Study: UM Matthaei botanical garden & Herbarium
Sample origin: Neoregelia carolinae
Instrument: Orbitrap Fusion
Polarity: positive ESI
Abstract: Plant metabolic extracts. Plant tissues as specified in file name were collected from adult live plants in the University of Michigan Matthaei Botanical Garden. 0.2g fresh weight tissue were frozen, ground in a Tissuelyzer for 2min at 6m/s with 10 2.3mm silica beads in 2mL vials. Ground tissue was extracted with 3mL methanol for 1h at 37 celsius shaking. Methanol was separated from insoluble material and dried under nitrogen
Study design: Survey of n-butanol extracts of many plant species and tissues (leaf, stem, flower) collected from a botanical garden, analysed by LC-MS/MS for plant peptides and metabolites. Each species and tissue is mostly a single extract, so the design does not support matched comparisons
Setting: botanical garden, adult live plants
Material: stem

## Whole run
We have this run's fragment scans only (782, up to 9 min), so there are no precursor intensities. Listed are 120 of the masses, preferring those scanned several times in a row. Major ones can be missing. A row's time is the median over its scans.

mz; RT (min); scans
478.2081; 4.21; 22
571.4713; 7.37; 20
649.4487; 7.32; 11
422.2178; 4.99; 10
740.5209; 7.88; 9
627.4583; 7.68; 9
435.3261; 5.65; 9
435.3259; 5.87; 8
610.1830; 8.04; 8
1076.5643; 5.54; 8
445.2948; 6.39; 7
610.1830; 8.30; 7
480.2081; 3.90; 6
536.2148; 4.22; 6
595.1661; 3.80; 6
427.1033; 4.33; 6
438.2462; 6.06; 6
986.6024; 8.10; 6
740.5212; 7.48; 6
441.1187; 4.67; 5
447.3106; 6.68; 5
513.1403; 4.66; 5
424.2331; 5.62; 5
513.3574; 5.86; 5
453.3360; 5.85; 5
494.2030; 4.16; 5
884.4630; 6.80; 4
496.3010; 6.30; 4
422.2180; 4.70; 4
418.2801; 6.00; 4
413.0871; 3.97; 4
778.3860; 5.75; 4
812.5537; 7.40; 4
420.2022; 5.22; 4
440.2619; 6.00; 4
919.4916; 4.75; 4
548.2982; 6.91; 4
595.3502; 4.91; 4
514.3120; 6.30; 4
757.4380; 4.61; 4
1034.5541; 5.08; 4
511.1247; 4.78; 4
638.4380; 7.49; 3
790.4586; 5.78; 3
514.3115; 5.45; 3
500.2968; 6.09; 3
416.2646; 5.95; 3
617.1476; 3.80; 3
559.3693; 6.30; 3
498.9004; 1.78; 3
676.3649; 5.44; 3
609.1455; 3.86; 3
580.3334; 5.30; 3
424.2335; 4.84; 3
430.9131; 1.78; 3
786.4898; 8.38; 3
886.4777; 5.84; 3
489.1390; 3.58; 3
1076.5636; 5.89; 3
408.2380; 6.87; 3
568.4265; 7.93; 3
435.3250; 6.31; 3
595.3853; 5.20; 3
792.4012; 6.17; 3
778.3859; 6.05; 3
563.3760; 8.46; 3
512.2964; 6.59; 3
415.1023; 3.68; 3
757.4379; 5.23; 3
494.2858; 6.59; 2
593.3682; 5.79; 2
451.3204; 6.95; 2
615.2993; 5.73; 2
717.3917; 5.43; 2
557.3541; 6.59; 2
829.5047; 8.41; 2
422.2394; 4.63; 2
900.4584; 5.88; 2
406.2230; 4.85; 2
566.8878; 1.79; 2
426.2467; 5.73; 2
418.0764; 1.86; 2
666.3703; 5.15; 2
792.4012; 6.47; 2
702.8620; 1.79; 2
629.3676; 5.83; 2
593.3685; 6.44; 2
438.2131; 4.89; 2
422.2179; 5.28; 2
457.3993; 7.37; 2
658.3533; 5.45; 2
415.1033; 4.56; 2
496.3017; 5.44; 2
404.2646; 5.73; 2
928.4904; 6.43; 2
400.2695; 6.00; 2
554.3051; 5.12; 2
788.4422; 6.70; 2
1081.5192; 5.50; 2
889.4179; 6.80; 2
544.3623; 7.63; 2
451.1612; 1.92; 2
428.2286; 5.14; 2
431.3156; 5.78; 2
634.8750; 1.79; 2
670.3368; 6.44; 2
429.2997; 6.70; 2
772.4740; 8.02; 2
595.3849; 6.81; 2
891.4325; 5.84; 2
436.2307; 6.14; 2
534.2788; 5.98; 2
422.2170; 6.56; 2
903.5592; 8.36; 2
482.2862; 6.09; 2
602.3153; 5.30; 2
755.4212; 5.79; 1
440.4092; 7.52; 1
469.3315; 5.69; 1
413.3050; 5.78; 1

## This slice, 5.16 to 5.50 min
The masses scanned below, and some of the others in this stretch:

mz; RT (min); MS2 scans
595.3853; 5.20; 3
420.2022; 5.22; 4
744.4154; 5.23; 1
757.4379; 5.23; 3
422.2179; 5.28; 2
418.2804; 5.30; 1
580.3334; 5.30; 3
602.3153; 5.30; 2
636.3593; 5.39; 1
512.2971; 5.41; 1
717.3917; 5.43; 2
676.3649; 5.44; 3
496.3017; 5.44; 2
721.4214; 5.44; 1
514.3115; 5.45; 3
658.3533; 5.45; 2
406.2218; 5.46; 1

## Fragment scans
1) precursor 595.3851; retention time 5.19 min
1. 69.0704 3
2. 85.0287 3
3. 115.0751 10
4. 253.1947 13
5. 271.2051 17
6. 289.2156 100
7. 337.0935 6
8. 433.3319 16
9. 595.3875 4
Ion C33H55O9+, likely [M+H]+ of C33H54O9; structure open. Likely class: Steroids and steroid derivatives.
Peaks: 115.0751 C6H11O2+ | 253.1947 C19H25+ | 271.2051 C19H27O+ | 289.2156 C19H29O2+ | 433.3319 C27H45O4+ | 595.3875 C33H55O9+ precursor

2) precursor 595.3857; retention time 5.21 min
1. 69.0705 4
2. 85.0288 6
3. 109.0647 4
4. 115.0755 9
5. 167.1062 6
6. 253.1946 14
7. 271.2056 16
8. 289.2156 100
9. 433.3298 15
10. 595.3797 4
Ion C33H55O9+, likely [M+H]+ of C33H54O9; structure open. Likely class: Steroids and steroid derivatives.
Peaks: 85.0288 C4H5O2+ | 109.0647 C7H9O+ | 115.0755 C6H11O2+ | 167.1062 C10H15O2+ | 253.1946 C19H25+ | 271.2056 C19H27O+ | 289.2156 C19H29O2+ | 433.3298 C27H45O4+ | 595.3797 C33H55O9+ precursor

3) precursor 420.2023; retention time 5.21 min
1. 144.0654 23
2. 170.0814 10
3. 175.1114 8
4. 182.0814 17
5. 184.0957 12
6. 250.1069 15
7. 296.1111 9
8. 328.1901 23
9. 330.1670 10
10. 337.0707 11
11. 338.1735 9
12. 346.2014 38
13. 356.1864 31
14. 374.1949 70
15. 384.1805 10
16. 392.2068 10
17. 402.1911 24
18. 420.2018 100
Ion C22H30NO7+, likely [M+H]+ of C22H29NO7; structure open.
Peaks: 144.0654 C6H10NO3+ | 170.0814 C8H12NO3+ | 175.1114 C12H15O+ | 182.0814 C9H12NO3+ | 250.1069 C13H16NO4+ | 328.1901 C20H26NO3+ | 330.1670 C16H26O7+• | 338.1735 C18H26O6+• | 346.2014 C20H28NO4+ | 356.1864 C21H26NO4+ | 374.1949 C21H28NO5+ | 384.1805 C22H26NO5+ | 392.2068 C21H30NO6+ | 402.1911 C22H28NO6+ | 420.2018 C22H30NO7+ precursor

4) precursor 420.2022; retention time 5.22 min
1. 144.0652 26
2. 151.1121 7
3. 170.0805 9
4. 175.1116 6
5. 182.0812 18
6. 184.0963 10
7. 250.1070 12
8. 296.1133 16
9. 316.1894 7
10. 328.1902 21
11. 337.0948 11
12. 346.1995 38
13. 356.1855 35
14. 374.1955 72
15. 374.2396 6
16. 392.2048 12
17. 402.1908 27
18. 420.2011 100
Ion C22H30NO7+, likely [M+H]+ of C22H29NO7; structure open.
Peaks: 144.0652 C6H10NO3+ | 151.1121 C10H15O+ | 170.0805 C8H12NO3+ | 175.1116 C12H15O+ | 182.0812 C9H12NO3+ | 184.0963 C9H14NO3+ | 250.1070 C13H16NO4+ | 296.1133 C14H18NO6+ | 316.1894 C19H26NO3+ | 328.1902 C20H26NO3+ | 356.1855 C21H26NO4+ | 374.1955 C21H28NO5+ | 402.1908 C22H28NO6+ | 420.2011 C22H30NO7+ precursor

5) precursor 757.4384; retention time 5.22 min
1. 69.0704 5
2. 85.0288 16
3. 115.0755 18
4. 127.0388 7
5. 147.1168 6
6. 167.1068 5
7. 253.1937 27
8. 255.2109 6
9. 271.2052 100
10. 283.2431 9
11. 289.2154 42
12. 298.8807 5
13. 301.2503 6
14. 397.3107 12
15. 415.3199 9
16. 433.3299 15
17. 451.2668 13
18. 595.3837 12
Ion C39H65O14+, likely [M+H]+ of C39H64O14; structure open. Likely class: Steroids and steroid derivatives.
Peaks: 69.0704 C5H9+ | 85.0288 C4H5O2+ | 115.0755 C6H11O2+ | 127.0388 C6H7O3+ | 147.1168 C11H15+ | 167.1068 C10H15O2+ | 255.2109 C19H27+ | 271.2052 C19H27O+ | 283.2431 C21H31+ | 289.2154 C19H29O2+ | 397.3107 C27H41O2+ | 415.3199 C27H43O3+ | 433.3299 C27H45O4+ | 595.3837 C33H55O9+

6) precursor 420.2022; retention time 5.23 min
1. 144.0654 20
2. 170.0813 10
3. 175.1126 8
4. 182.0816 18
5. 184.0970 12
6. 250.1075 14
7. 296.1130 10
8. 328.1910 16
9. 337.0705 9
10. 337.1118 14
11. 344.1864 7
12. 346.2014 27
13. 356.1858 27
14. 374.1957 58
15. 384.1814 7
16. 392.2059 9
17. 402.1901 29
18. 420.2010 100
Ion C22H30NO7+, likely [M+H]+ of C22H29NO7; structure open.
Peaks: 144.0654 C6H10NO3+ | 170.0813 C8H12NO3+ | 175.1126 C12H15O+ | 182.0816 C9H12NO3+ | 184.0970 C9H14NO3+ | 250.1075 C13H16NO4+ | 296.1130 C14H18NO6+ | 328.1910 C20H26NO3+ | 344.1864 C20H26NO4+ | 346.2014 C20H28NO4+ | 356.1858 C21H26NO4+ | 374.1957 C21H28NO5+ | 384.1814 C22H26NO5+ | 392.2059 C21H30NO6+ | 402.1901 C22H28NO6+ | 420.2010 C22H30NO7+ precursor

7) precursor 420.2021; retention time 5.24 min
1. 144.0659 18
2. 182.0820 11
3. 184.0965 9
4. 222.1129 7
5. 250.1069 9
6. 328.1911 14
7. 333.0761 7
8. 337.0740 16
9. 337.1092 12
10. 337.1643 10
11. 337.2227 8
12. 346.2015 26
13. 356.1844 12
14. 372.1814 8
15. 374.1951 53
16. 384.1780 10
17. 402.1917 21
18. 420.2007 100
Ion C22H30NO7+, likely [M+H]+ of C22H29NO7; structure open.
Peaks: 144.0659 C6H10NO3+ | 182.0820 C9H12NO3+ | 184.0965 C9H14NO3+ | 222.1129 C12H16NO3+ | 250.1069 C13H16NO4+ | 328.1911 C20H26NO3+ | 337.1643 C18H25O6+ | 346.2015 C20H28NO4+ | 356.1844 C21H26NO4+ | 372.1814 C21H26NO5+ | 374.1951 C21H28NO5+ | 402.1917 C22H28NO6+ | 420.2007 C22H30NO7+ precursor

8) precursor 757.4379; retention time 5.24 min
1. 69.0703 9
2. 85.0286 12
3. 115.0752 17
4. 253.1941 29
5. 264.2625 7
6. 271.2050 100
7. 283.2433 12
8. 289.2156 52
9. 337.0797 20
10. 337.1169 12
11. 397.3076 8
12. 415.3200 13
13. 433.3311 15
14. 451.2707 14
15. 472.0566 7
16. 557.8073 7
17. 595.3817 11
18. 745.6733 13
Ion C39H65O14+, likely [M+H]+ of C39H64O14; structure open.
Peaks: 69.0703 C5H9+ | 85.0286 C4H5O2+ | 115.0752 C6H11O2+ | 253.1941 C19H25+ | 271.2050 C19H27O+ | 283.2433 C21H31+ | 289.2156 C19H29O2+ | 415.3200 C27H43O3+ | 433.3311 C27H45O4+ | 451.2707 C25H39O7+ | 595.3817 C33H55O9+

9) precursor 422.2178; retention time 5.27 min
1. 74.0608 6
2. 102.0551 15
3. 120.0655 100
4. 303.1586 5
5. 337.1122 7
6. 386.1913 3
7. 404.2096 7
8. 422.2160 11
Ion C22H32NO7+, likely [M+H]+ of C22H31NO7; structure open.
Peaks: 74.0608 C3H8NO+ | 102.0551 C4H8NO2+ | 120.0655 C4H10NO3+ | 303.1586 C18H23O4+ | 422.2160 C22H32NO7+ precursor

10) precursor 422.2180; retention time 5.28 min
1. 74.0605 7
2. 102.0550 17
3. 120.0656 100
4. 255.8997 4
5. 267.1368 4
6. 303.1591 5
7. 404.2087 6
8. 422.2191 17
Ion C22H32NO7+, likely [M+H]+ of C22H31NO7; structure open. Likely class: Carboxylic acids and derivatives.
Peaks: 74.0605 C3H8NO+ | 102.0550 C4H8NO2+ | 120.0656 C4H10NO3+ | 303.1591 C18H23O4+ | 404.2087 C22H30NO6+ | 422.2191 C22H32NO7+ precursor

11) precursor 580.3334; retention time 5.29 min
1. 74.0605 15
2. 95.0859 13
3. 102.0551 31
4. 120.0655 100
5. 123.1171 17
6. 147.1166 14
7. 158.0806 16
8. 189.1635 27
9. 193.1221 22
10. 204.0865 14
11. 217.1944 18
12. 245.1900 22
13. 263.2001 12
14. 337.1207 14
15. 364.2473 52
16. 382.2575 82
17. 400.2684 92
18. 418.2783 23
Ion formula probably C27H50NO12+.
Peaks: 74.0605 C3H8NO+ | 95.0859 C7H11+ | 102.0551 C4H8NO2+ | 120.0655 C4H10NO3+ | 123.1171 C9H15+ | 147.1166 C11H15+ | 158.0806 C7H12NO3+ | 189.1635 C14H21+ | 193.1221 C12H17O2+ | 204.0865 C8H14NO5+ | 217.1944 C16H25+ | 245.1900 C17H25O+ | 263.2001 C17H27O2+ | 382.2575 C21H36NO5+ | 400.2684 C21H38NO6+ | 418.2783 C21H40NO7+

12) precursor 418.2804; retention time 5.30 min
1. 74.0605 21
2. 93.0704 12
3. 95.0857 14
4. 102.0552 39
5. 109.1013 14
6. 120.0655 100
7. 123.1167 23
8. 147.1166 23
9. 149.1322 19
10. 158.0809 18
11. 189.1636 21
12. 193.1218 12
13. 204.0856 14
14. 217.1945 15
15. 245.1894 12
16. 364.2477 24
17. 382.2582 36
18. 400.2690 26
Composition C21H40NO7+; not identified further.
Peaks: 74.0605 C3H8NO+ | 93.0704 C7H9+ | 95.0857 C7H11+ | 102.0552 C4H8NO2+ | 109.1013 C8H13+ | 120.0655 C4H10NO3+ | 123.1167 C9H15+ | 147.1166 C11H15+ | 149.1322 C11H17+ | 158.0809 C7H12NO3+ | 189.1636 C14H21+ | 193.1218 C12H17O2+ | 217.1945 C16H25+ | 364.2477 C21H34NO4+ | 382.2582 C21H36NO5+ | 400.2690 C21H38NO6+

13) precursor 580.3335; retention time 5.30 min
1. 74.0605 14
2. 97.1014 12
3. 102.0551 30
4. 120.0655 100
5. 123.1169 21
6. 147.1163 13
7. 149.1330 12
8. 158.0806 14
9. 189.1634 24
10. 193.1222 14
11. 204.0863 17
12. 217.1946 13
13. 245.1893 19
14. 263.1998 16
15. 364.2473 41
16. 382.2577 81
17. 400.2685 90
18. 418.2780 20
Ion formula probably C27H50NO12+.
Peaks: 74.0605 C3H8NO+ | 97.1014 C7H13+ | 102.0551 C4H8NO2+ | 120.0655 C4H10NO3+ | 123.1169 C9H15+ | 147.1163 C11H15+ | 149.1330 C11H17+ | 158.0806 C7H12NO3+ | 189.1634 C14H21+ | 193.1222 C12H17O2+ | 204.0863 C8H14NO5+ | 217.1946 C16H25+ | 245.1893 C17H25O+ | 263.1998 C17H27O2+ | 382.2577 C21H36NO5+ | 400.2685 C21H38NO6+

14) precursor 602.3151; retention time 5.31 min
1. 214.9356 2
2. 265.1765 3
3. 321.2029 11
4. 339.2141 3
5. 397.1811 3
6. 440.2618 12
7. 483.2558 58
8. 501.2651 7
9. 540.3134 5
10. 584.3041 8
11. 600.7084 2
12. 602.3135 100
Neutral losses: H2O to 584.3041, C6H10O5 to 440.2618. No confident formula. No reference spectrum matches.

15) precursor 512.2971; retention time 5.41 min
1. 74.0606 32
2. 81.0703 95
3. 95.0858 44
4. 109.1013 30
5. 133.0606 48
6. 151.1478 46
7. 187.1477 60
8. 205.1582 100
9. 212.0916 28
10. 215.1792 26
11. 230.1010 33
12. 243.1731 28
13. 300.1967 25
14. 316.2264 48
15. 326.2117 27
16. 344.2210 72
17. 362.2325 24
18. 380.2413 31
Candidate ion formulas, none certain: C25H42N3O8+ 0.51. Top candidate: [M+H]+ of C25H41N3O8. If C25H42N3O8+: fragments: 362.2325 C21H32NO4+, 344.2210 C21H30NO3+, 316.2264 C20H30NO2+, 300.1967 C19H26NO2+, 215.1792 C16H23+, 212.0916 C10H14NO4+, 205.1582 C14H21O+, 187.1477 C14H19+, 151.1478 C11H19+, 133.0606 C4H9N2O3+, 109.1013 C8H13+, 95.0858 C7H11+, 81.0703 C6H9+, 74.0606 C3H8NO+. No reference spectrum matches.

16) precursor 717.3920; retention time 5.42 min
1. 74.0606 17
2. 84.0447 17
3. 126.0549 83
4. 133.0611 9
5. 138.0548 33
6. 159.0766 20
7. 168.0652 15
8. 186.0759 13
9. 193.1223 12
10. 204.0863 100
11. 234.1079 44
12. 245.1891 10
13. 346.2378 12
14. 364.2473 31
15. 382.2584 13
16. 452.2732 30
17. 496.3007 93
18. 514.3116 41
Ion C33H57N4O13+, likely [M+H]+ of C33H56N4O13; structure open. Likely class: Organooxygen compounds.
Peaks: 74.0606 C3H8NO+ | 84.0447 C4H6NO+ | 126.0549 C6H8NO2+ | 133.0611 C4H9N2O3+ | 138.0548 C7H8NO2+ | 159.0766 C6H11N2O3+ | 168.0652 C8H10NO3+ | 186.0759 C8H12NO4+ | 193.1223 C12H17O2+ | 204.0863 C8H14NO5+ | 234.1079 C8H16N3O5+ | 346.2378 C21H32NO3+ | 382.2584 C21H36NO5+ | 496.3007 C25H42N3O7+ | 514.3116 C25H44N3O8+

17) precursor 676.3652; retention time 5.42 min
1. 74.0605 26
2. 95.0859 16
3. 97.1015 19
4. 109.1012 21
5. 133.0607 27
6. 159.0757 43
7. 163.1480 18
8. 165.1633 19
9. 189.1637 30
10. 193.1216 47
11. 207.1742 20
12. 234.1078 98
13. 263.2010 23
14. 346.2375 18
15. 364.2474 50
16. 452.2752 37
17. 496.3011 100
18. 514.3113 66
Neutral losses: C6H10O5 to 514.3113, C6H12O6 to 496.3011. Fragments with one fitting formula: 165.1633 C12H21+, 163.1480 C12H19+, 109.1012 C8H13+, 97.1015 C7H13+, 95.0859 C7H11+, 74.0605 C3H8NO+. No confident formula. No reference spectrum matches.

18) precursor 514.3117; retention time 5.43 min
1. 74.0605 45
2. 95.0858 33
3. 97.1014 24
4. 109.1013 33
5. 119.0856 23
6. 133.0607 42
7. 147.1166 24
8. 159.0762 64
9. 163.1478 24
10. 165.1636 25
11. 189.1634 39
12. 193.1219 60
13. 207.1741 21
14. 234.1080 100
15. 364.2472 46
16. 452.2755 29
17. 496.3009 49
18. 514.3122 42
[M+H]+ of C25H43N3O8; a weak lead is Eucalactam B, CCC(C)C1OC(=O)CNC(=O)CNC(=O)C(C(C)O)NC(=O)C(C)C(O)CC(O)CCC=CC1C or something close to it.
Possible structures for C25H43N3O8 [M+H]+ (probability): 0.36 Eucalactam B, CCC(C)C1OC(=O)CNC(=O)CNC(=O)C(C(C)O)NC(=O)C(C)C(O)CC(O)CCC=CC1C | 0.64 other
Peaks: 74.0605 C3H8NO+ | 95.0858 C7H11+ | 97.1014 C7H13+ | 109.1013 C8H13+ | 119.0856 C9H11+ | 133.0607 C4H9N2O3+ | 147.1166 C11H15+ | 159.0762 C6H11N2O3+ | 163.1478 C12H19+ | 165.1636 C12H21+ | 189.1634 C14H21+ | 193.1219 C12H17O2+ | 207.1741 C14H23O+ | 234.1080 C8H16N3O5+ | 364.2472 C21H34NO4+ | 452.2755 C23H38N3O6+ | 496.3009 C25H42N3O7+ | 514.3122 C25H44N3O8+ precursor

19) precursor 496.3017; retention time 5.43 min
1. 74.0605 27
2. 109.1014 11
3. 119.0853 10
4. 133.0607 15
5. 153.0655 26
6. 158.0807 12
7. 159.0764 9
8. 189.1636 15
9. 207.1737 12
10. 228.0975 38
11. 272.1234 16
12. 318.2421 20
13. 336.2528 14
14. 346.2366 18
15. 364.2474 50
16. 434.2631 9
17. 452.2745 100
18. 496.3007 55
Appears at about the same time as scan 18, and the two masses fit one molecule, C25H43N3O8, as [M+H]+ there and [M+H-H2O]+ here. The ion is then C25H42N3O7+.
Peaks: 74.0605 C3H8NO+ | 109.1014 C8H13+ | 119.0853 C9H11+ | 133.0607 C4H9N2O3+ | 153.0655 C7H9N2O2+ | 158.0807 C7H12NO3+ | 159.0764 C6H11N2O3+ | 189.1636 C14H21+ | 207.1737 C14H23O+ | 228.0975 C9H14N3O4+ | 272.1234 C11H18N3O5+ | 318.2421 C20H32NO2+ | 336.2528 C20H34NO3+ | 346.2366 C21H32NO3+ | 364.2474 C21H34NO4+ | 452.2745 C23H38N3O6+ | 496.3007 C25H42N3O7+ precursor

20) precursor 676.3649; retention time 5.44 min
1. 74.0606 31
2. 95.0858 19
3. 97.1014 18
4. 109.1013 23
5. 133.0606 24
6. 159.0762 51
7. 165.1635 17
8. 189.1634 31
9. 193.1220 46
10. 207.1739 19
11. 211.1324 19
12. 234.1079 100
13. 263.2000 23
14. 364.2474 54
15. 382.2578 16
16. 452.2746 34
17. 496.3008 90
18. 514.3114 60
Neutral losses: C6H10O5 to 514.3114, C6H12O6 to 496.3008. Fragments with one fitting formula: 165.1635 C12H21+, 159.0762 C6H11N2O3+, 109.1013 C8H13+, 97.1014 C7H13+, 95.0858 C7H11+, 74.0606 C3H8NO+. No confident formula. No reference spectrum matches.

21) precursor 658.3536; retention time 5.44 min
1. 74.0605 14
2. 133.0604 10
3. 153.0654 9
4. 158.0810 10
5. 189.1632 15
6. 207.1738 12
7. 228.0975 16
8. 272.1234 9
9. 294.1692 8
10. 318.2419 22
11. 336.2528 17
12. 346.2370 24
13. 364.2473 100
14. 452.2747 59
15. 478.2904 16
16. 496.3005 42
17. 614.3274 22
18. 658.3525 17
Ion formula probably C33H53O13+. The selected precursor is its M+1 isotope peak.

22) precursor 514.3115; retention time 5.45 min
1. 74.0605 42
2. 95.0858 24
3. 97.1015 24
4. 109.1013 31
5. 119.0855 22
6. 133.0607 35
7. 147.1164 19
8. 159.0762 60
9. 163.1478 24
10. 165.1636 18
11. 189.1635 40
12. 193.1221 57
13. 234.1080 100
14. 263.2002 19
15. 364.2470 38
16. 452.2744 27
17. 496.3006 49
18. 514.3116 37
[M+H]+ of C25H43N3O8; a weak lead is Eucalactam B, CCC(C)C1OC(=O)CNC(=O)CNC(=O)C(C(C)O)NC(=O)C(C)C(O)CC(O)CCC=CC1C or something close to it.
Possible structures for C25H43N3O8 [M+H]+ (probability): 0.36 Eucalactam B, CCC(C)C1OC(=O)CNC(=O)CNC(=O)C(C(C)O)NC(=O)C(C)C(O)CC(O)CCC=CC1C | 0.64 other
Peaks: 74.0605 C3H8NO+ | 95.0858 C7H11+ | 97.1015 C7H13+ | 109.1013 C8H13+ | 119.0855 C9H11+ | 133.0607 C4H9N2O3+ | 147.1164 C11H15+ | 159.0762 C6H11N2O3+ | 163.1478 C12H19+ | 165.1636 C12H21+ | 189.1635 C14H21+ | 193.1221 C12H17O2+ | 234.1080 C8H16N3O5+ | 263.2002 C17H27O2+ | 364.2470 C21H34NO4+ | 452.2744 C23H38N3O6+ | 496.3006 C25H42N3O7+ | 514.3116 C25H44N3O8+ precursor

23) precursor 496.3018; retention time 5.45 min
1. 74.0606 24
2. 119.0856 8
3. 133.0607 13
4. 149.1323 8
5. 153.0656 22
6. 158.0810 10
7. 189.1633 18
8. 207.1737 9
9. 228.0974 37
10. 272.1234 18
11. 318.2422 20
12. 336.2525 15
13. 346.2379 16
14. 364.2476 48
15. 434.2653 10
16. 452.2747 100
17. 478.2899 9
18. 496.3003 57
Elutes with scan 18, and the two masses fit one molecule, C25H43N3O8, as [M+H]+ there and [M+H-H2O]+ here. So this ion is probably C25H42N3O7+.
Peaks: 74.0606 C3H8NO+ | 119.0856 C9H11+ | 133.0607 C4H9N2O3+ | 149.1323 C11H17+ | 153.0656 C7H9N2O2+ | 158.0810 C7H12NO3+ | 189.1633 C14H21+ | 207.1737 C14H23O+ | 228.0974 C9H14N3O4+ | 272.1234 C11H18N3O5+ | 318.2422 C20H32NO2+ | 336.2525 C20H34NO3+ | 346.2379 C21H32NO3+ | 364.2476 C21H34NO4+ | 434.2653 C23H36N3O5+ | 452.2747 C23H38N3O6+ | 478.2899 C25H40N3O6+ | 496.3003 C25H42N3O7+ precursor

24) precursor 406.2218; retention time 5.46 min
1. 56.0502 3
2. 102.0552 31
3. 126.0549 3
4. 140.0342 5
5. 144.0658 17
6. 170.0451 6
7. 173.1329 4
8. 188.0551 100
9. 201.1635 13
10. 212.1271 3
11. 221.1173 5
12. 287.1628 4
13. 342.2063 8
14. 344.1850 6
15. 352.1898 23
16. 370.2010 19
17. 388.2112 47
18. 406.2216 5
Ion C22H32NO6+, likely [M+H]+ of C22H31NO6; structure open.
Possible structures for C22H31NO6 [M+H]+ (probability): 0.08 Pallidorosetin B, CN1C(=O)C(=C(O)C2(C)C(C=CCO)C=CC3CC(CO)CCC32)C(=O)C1CO | 0.03 CC1CCC2C(C=CC(C3C(C)[O+]3[O-])C2(C)C(O)=C2C(=O)C(CO)N(C)C2=O)C1 | 0.89 other
Peaks: 102.0552 C4H8NO2+ | 140.0342 C6H6NO3+ | 144.0658 C6H10NO3+ | 170.0451 C7H8NO4+ | 173.1329 C13H17+ | 188.0551 C7H10NO5+ | 201.1635 C15H21+ | 221.1173 C13H17O3+ | 342.2063 C21H28NO3+ | 344.1850 C20H26NO4+ | 352.1898 C22H26NO3+ | 370.2010 C22H28NO4+ | 388.2112 C22H30NO5+ | 406.2216 C22H32NO6+ precursor

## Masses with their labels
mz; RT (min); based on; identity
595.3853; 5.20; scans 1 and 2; probably C33H54O9 [M+H]+
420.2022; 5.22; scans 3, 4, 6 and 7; probably C22H29NO7 [M+H]+
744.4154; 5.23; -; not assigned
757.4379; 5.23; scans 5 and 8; probably C39H64O14 [M+H]+
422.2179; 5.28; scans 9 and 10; probably C22H31NO7 [M+H]+
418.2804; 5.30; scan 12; C21H40NO7+
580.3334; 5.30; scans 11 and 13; tentatively C27H50NO12+
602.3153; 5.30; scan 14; not assigned
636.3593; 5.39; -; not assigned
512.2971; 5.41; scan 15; not assigned
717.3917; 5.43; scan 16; probably C33H56N4O13 [M+H]+
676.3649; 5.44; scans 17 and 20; not assigned
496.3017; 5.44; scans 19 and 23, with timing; probably [M+H-H2O]+ of the molecule that gives 514.3115 (tentatively Eucalactam B or an isomer)
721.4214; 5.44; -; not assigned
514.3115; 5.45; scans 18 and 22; tentatively Eucalactam B or an isomer, C25H43N3O8 [M+H]+
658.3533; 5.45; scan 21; perhaps an isotope peak of C33H53O13+
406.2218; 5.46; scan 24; probably C22H31NO6 [M+H]+

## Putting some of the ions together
- At 5.45 min, 2 masses probably come from one molecule, tentatively Eucalactam B or an isomer (C25H43N3O8): 514.3115 [M+H]+ and 496.3017 [M+H-H2O]+.